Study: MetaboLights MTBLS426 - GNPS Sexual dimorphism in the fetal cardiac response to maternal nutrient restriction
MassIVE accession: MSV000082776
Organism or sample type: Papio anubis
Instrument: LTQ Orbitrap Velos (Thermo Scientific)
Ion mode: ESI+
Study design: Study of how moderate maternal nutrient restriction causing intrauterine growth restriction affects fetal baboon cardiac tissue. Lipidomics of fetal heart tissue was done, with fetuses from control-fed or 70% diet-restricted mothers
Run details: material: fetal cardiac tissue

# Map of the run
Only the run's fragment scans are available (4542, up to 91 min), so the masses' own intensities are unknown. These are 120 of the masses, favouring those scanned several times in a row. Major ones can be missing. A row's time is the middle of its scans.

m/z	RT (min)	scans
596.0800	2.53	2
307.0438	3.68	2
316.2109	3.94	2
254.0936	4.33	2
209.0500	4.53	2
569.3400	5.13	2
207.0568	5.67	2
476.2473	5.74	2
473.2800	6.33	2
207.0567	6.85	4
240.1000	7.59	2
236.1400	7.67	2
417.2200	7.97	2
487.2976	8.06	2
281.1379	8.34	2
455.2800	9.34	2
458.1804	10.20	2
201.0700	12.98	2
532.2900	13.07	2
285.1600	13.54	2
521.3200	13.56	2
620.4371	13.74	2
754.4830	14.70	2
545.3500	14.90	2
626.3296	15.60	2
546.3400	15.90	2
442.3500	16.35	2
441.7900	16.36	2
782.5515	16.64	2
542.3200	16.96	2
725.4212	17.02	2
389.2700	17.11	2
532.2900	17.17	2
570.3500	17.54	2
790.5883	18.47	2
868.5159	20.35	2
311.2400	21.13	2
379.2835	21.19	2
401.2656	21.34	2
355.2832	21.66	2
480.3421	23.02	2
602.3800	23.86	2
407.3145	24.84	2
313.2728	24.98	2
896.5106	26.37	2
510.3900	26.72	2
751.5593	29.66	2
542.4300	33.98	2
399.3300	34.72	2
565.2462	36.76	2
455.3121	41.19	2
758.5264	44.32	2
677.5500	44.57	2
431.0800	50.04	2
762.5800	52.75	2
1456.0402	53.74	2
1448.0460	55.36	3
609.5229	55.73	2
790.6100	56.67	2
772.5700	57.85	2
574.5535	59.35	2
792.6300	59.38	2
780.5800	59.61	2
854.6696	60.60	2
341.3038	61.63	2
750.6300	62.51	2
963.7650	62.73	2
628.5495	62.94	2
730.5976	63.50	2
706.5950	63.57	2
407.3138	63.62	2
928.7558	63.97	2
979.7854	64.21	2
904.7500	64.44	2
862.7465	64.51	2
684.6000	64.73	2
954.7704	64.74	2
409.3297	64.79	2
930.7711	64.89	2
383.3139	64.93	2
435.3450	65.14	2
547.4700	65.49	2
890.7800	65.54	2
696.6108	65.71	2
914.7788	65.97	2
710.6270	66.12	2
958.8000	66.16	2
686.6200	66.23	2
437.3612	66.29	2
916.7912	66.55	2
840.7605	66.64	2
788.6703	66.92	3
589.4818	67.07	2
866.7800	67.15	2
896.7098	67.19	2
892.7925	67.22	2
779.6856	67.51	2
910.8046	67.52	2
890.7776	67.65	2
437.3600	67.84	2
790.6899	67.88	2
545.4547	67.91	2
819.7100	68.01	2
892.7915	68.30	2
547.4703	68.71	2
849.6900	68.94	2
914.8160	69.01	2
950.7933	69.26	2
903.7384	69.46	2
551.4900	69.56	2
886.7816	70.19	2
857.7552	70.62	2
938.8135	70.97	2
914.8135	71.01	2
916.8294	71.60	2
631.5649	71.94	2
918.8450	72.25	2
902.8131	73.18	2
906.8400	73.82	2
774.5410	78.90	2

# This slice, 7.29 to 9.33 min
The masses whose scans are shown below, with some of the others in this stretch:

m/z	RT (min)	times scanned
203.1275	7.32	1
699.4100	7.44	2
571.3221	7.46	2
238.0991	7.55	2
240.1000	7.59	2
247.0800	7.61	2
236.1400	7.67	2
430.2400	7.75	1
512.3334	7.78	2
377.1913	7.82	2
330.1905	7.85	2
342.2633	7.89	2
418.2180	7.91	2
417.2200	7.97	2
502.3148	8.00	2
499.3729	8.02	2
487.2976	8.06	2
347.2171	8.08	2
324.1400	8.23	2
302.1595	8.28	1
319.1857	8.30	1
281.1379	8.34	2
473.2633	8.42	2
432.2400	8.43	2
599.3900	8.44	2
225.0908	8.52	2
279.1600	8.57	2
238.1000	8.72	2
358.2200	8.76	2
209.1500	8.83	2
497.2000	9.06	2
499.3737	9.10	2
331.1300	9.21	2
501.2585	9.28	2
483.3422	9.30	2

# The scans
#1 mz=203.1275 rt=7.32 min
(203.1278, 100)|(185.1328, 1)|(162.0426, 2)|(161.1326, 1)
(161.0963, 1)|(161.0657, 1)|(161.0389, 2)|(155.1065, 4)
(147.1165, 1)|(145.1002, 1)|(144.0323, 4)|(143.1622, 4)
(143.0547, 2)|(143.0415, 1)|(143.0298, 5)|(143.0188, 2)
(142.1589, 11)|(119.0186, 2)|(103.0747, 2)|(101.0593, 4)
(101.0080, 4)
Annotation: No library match. Formula: undetermined. Low-mass fragments fit 145.1002 C11H13+.

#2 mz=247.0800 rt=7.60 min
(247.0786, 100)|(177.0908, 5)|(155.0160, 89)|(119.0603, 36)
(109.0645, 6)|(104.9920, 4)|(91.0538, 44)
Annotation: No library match. Formula: undetermined. Low-mass fragments fit 119.0603 C7H7N2+, 91.0538 C7H7+.

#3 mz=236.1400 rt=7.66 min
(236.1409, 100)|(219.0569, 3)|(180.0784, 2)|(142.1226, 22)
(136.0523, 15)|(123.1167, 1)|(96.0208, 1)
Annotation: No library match. Formula candidates: C10H23NO3P+, score 0.09. Precursor loses C4H8 to 180.0784. Low-mass fragments fit 142.1226 C8H16NO+, 123.1167 C9H15+.

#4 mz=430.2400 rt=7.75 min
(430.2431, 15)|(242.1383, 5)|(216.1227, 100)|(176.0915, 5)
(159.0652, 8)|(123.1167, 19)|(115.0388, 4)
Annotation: Likely COC(=O)CCC(=O)OCCN1C(C)(C)CC(OC(=O)CCC(=O)OC)CC1(C)C (C21H35NO8, [M+H]+). (p = 0.77).
Fragment ions:
  430.2431 = precursor
  242.1383 = C12H20NO4+
  216.1227 = C10H18NO4+
  176.0915 = C7H14NO4+
  159.0652 = C7H11O4+ (piece *CCOC(=O)CCC(=O)OC)
  123.1167 = C9H15+
  115.0388 = C5H7O3+ (piece *C(=O)CCC(=O)OC)
Candidates for C21H35NO8 [M+H]+, with the chance of each:
  COC(=O)CCC(=O)OCCN1C(C)(C)CC(OC(=O)CCC(=O)OC)CC1(C)C, p=77%
  something else, p=23%

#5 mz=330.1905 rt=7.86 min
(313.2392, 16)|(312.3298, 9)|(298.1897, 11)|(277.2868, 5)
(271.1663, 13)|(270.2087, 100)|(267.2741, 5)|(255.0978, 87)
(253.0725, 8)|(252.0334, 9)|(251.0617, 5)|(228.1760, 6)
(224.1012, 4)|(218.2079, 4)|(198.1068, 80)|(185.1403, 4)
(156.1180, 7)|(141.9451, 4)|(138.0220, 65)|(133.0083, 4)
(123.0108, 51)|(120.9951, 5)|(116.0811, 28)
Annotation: Tentative composition C16H28NO6+. A better scan would help confirm this. Much of the strong signal is not assigned to this ion.

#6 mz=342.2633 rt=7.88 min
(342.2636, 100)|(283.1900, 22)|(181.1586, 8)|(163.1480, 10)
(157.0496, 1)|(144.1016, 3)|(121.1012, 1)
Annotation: The ion is C19H36NO4+. (p = 1.00). Class: Fatty Acyls.
Fragment ions:
  342.2636 = precursor
  283.1900 = C16H27O4+
  181.1586 = C12H21O+
  163.1480 = C12H19+
  157.0496 = C7H9O4+
  144.1016 = C7H14NO2+
  121.1012 = C9H13+

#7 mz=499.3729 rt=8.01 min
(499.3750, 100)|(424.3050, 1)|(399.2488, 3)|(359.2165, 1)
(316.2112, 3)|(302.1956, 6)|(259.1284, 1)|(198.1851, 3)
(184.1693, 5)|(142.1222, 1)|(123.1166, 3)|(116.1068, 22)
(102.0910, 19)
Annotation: Ion C27H51N2O6+, likely [M+H]+ of C27H50N2O6; structure open. (p = 0.95).
Fragment ions:
  499.3750 = precursor
  424.3050 = C24H42NO5+
  399.2488 = C20H35N2O6+
  359.2165 = C17H31N2O6+
  316.2112 = C16H30NO5+
  302.1956 = C15H28NO5+
  259.1284 = C11H19N2O5+
  198.1851 = C12H24NO+
  184.1693 = C11H22NO+
  142.1222 = C8H16NO+
  123.1166 = C9H15+
  116.1068 = C6H14NO+
  102.0910 = C5H12NO+

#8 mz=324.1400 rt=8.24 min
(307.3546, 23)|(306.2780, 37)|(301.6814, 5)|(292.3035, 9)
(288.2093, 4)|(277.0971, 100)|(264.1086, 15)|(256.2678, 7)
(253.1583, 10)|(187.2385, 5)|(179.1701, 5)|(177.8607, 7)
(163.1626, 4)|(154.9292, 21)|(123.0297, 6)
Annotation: The ion is C14H23NNaO6+. A better scan would help confirm this. Much of the strong signal is not assigned to this ion.

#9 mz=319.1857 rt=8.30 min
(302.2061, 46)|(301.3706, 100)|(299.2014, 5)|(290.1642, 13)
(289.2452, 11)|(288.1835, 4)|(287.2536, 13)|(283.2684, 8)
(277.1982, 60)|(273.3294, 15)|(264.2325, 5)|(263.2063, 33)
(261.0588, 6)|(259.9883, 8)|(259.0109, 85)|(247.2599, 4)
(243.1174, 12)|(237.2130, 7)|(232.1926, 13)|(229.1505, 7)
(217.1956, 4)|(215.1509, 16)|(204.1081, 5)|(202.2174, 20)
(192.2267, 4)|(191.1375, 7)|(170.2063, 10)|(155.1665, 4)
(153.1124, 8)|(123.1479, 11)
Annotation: The ion is C14H27N2O6+. This ion alone may not settle the call. Much of the strong signal is not assigned to this ion.

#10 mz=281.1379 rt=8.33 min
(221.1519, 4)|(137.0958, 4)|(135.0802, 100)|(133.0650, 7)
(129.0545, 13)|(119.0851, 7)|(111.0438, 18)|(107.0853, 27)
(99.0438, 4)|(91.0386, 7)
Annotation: The ion is C15H21O5+. (p = 0.99).
Fragment ions:
  137.0958 = C9H13O+
  135.0802 = C9H11O+
  133.0650 = C9H9O+
  129.0545 = C6H9O3+
  119.0851 = C9H11+
  111.0438 = C6H7O2+
  107.0853 = C8H11+
  99.0438 = C5H7O2+
  91.0386 = C3H7O3+
Candidates for C15H22O6 [M+H-H2O]+, with the chance of each:
  Cc1ccc(C2OC(CO)C(O)C(C(O)CO)O2)cc1C, p=10%
  Cc1ccc(C2OCC(O)C(C(O)C(O)CO)O2)cc1C, p=5%
  something else, p=85%

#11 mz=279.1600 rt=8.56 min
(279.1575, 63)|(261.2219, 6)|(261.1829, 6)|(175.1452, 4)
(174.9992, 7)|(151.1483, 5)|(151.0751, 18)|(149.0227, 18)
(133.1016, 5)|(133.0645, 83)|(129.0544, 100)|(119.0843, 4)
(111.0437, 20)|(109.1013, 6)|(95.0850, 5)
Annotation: Ion C16H23O4+, likely [M+H]+ of C16H22O4; structure open. (p = 0.94).
Fragment ions:
  279.1575 = precursor
  151.1483 = C11H19+
  151.0751 = C9H11O2+
  149.0227 = C8H5O3+
  133.1016 = C10H13+
  133.0645 = C9H9O+
  129.0544 = C6H9O3+
  111.0437 = C6H7O2+
  109.1013 = C8H13+
  95.0850 = C7H11+
Candidates for C16H22O4 [M+H]+, with the chance of each:
  Dibutyl phthalate, CCCCOC(=O)c1ccccc1C(=O)OCCCC, p=23%
  Diisobutyl phthalate, CC(C)COC(=O)c1ccccc1C(=O)OCC(C)C, p=6%
  something else, p=71%

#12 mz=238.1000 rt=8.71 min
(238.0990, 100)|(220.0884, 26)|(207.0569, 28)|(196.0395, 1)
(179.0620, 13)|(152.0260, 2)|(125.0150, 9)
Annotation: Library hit: Ketamine; C13H16ClNO; [M+H]+; CNC1(c2ccccc2Cl)CCCCC1=O.
Fragment ions:
  238.0990 = precursor
  220.0884 = C13H15ClN+
  207.0569 = C12H12ClO+
  179.0620 = C11H12Cl+
  152.0260 = C8H7ClN+
  125.0150 = C7H6Cl+ chlorobenzyl

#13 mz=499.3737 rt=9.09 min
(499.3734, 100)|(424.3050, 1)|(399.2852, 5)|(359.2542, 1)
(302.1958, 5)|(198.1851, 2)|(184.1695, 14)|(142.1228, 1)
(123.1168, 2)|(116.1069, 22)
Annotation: Ion C27H51N2O6+, likely [M+H]+ of C27H50N2O6; structure open. (p = 0.94).
Fragment ions:
  499.3734 = precursor
  424.3050 = C24H42NO5+
  399.2852 = C21H39N2O5+
  359.2542 = C18H35N2O5+
  302.1958 = C15H28NO5+
  198.1851 = C12H24NO+
  184.1695 = C11H22NO+
  142.1228 = C8H16NO+
  123.1168 = C9H15+
  116.1069 = C6H14NO+

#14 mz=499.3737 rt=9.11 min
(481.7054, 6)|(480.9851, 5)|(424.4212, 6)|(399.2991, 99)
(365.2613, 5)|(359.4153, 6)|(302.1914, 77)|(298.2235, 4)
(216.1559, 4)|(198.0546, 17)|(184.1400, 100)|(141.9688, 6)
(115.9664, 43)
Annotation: The ion is C27H51N2O6+. A better scan would help confirm this. Much of the strong signal is not assigned to this ion.

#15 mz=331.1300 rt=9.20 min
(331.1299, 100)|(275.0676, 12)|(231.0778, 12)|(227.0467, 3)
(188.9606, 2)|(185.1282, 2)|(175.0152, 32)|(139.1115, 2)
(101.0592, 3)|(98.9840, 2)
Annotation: Tentative composition C15H24O6P+. (p = 0.50).
Fragment ions:
  331.1299 = precursor
  275.0676 = C11H16O6P+
  231.0778 = C10H16O4P+
  227.0467 = C10H12O4P+
  175.0152 = C6H8O4P+
  139.1115 = C9H15O+
  101.0592 = C5H9O2+
  98.9840 = H4O4P+
Candidates for C15H23O6P [M+H]+, with the chance of each:
  CCCCOP(=O)(OCC1(CO)COC1)Oc1ccccc1 (in silico), p=15%
  something else, p=85%

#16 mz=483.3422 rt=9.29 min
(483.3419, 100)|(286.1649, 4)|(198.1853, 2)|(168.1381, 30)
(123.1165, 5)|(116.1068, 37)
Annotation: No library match. Formula candidates: C26H47N2O6+, score 0.52. Assuming C26H47N2O6+: assigned product ions: 286.1649 C14H24NO5+, 198.1853 C12H24NO+, 168.1381 C10H18NO+, 123.1165 C9H15+, 116.1068 C6H14NO+.

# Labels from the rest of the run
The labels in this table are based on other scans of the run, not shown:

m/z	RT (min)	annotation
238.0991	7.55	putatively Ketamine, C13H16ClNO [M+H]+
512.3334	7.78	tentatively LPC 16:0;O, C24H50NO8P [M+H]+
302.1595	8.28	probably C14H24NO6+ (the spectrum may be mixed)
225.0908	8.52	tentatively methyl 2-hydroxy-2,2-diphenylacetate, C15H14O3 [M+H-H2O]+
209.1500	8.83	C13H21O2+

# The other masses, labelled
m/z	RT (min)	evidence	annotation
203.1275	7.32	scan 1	unknown
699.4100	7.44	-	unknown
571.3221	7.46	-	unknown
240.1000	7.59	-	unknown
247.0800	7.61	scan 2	unknown
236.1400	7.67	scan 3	unknown
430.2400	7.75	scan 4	likely COC(=O)CCC(=O)OCCN1C(C)(C)CC(OC(=O)CCC(=O)OC)CC1(C)C, C21H35NO8 [M+H]+, usually a lab contaminant
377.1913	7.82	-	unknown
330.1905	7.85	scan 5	tentatively C16H28NO6+ (the spectrum may be mixed)
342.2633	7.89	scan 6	C19H36NO4+
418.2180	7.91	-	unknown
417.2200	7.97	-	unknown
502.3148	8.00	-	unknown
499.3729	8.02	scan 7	probably C27H50N2O6 [M+H]+
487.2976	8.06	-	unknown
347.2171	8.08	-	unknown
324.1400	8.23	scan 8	probably C14H23NNaO6+ (the spectrum may be mixed)
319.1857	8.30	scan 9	probably C14H27N2O6+ (the spectrum may be mixed)
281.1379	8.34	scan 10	C15H21O5+
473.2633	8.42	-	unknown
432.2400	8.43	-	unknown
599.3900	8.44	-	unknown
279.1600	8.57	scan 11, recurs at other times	probably C16H22O4 [M+H]+ (perhaps background, or a peak's tail)
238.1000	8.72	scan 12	putatively Ketamine, C13H16ClNO [M+H]+
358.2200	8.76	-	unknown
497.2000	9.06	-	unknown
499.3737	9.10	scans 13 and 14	probably C27H50N2O6 [M+H]+
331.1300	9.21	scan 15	tentatively C15H24O6P+
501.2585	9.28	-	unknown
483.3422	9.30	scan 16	unknown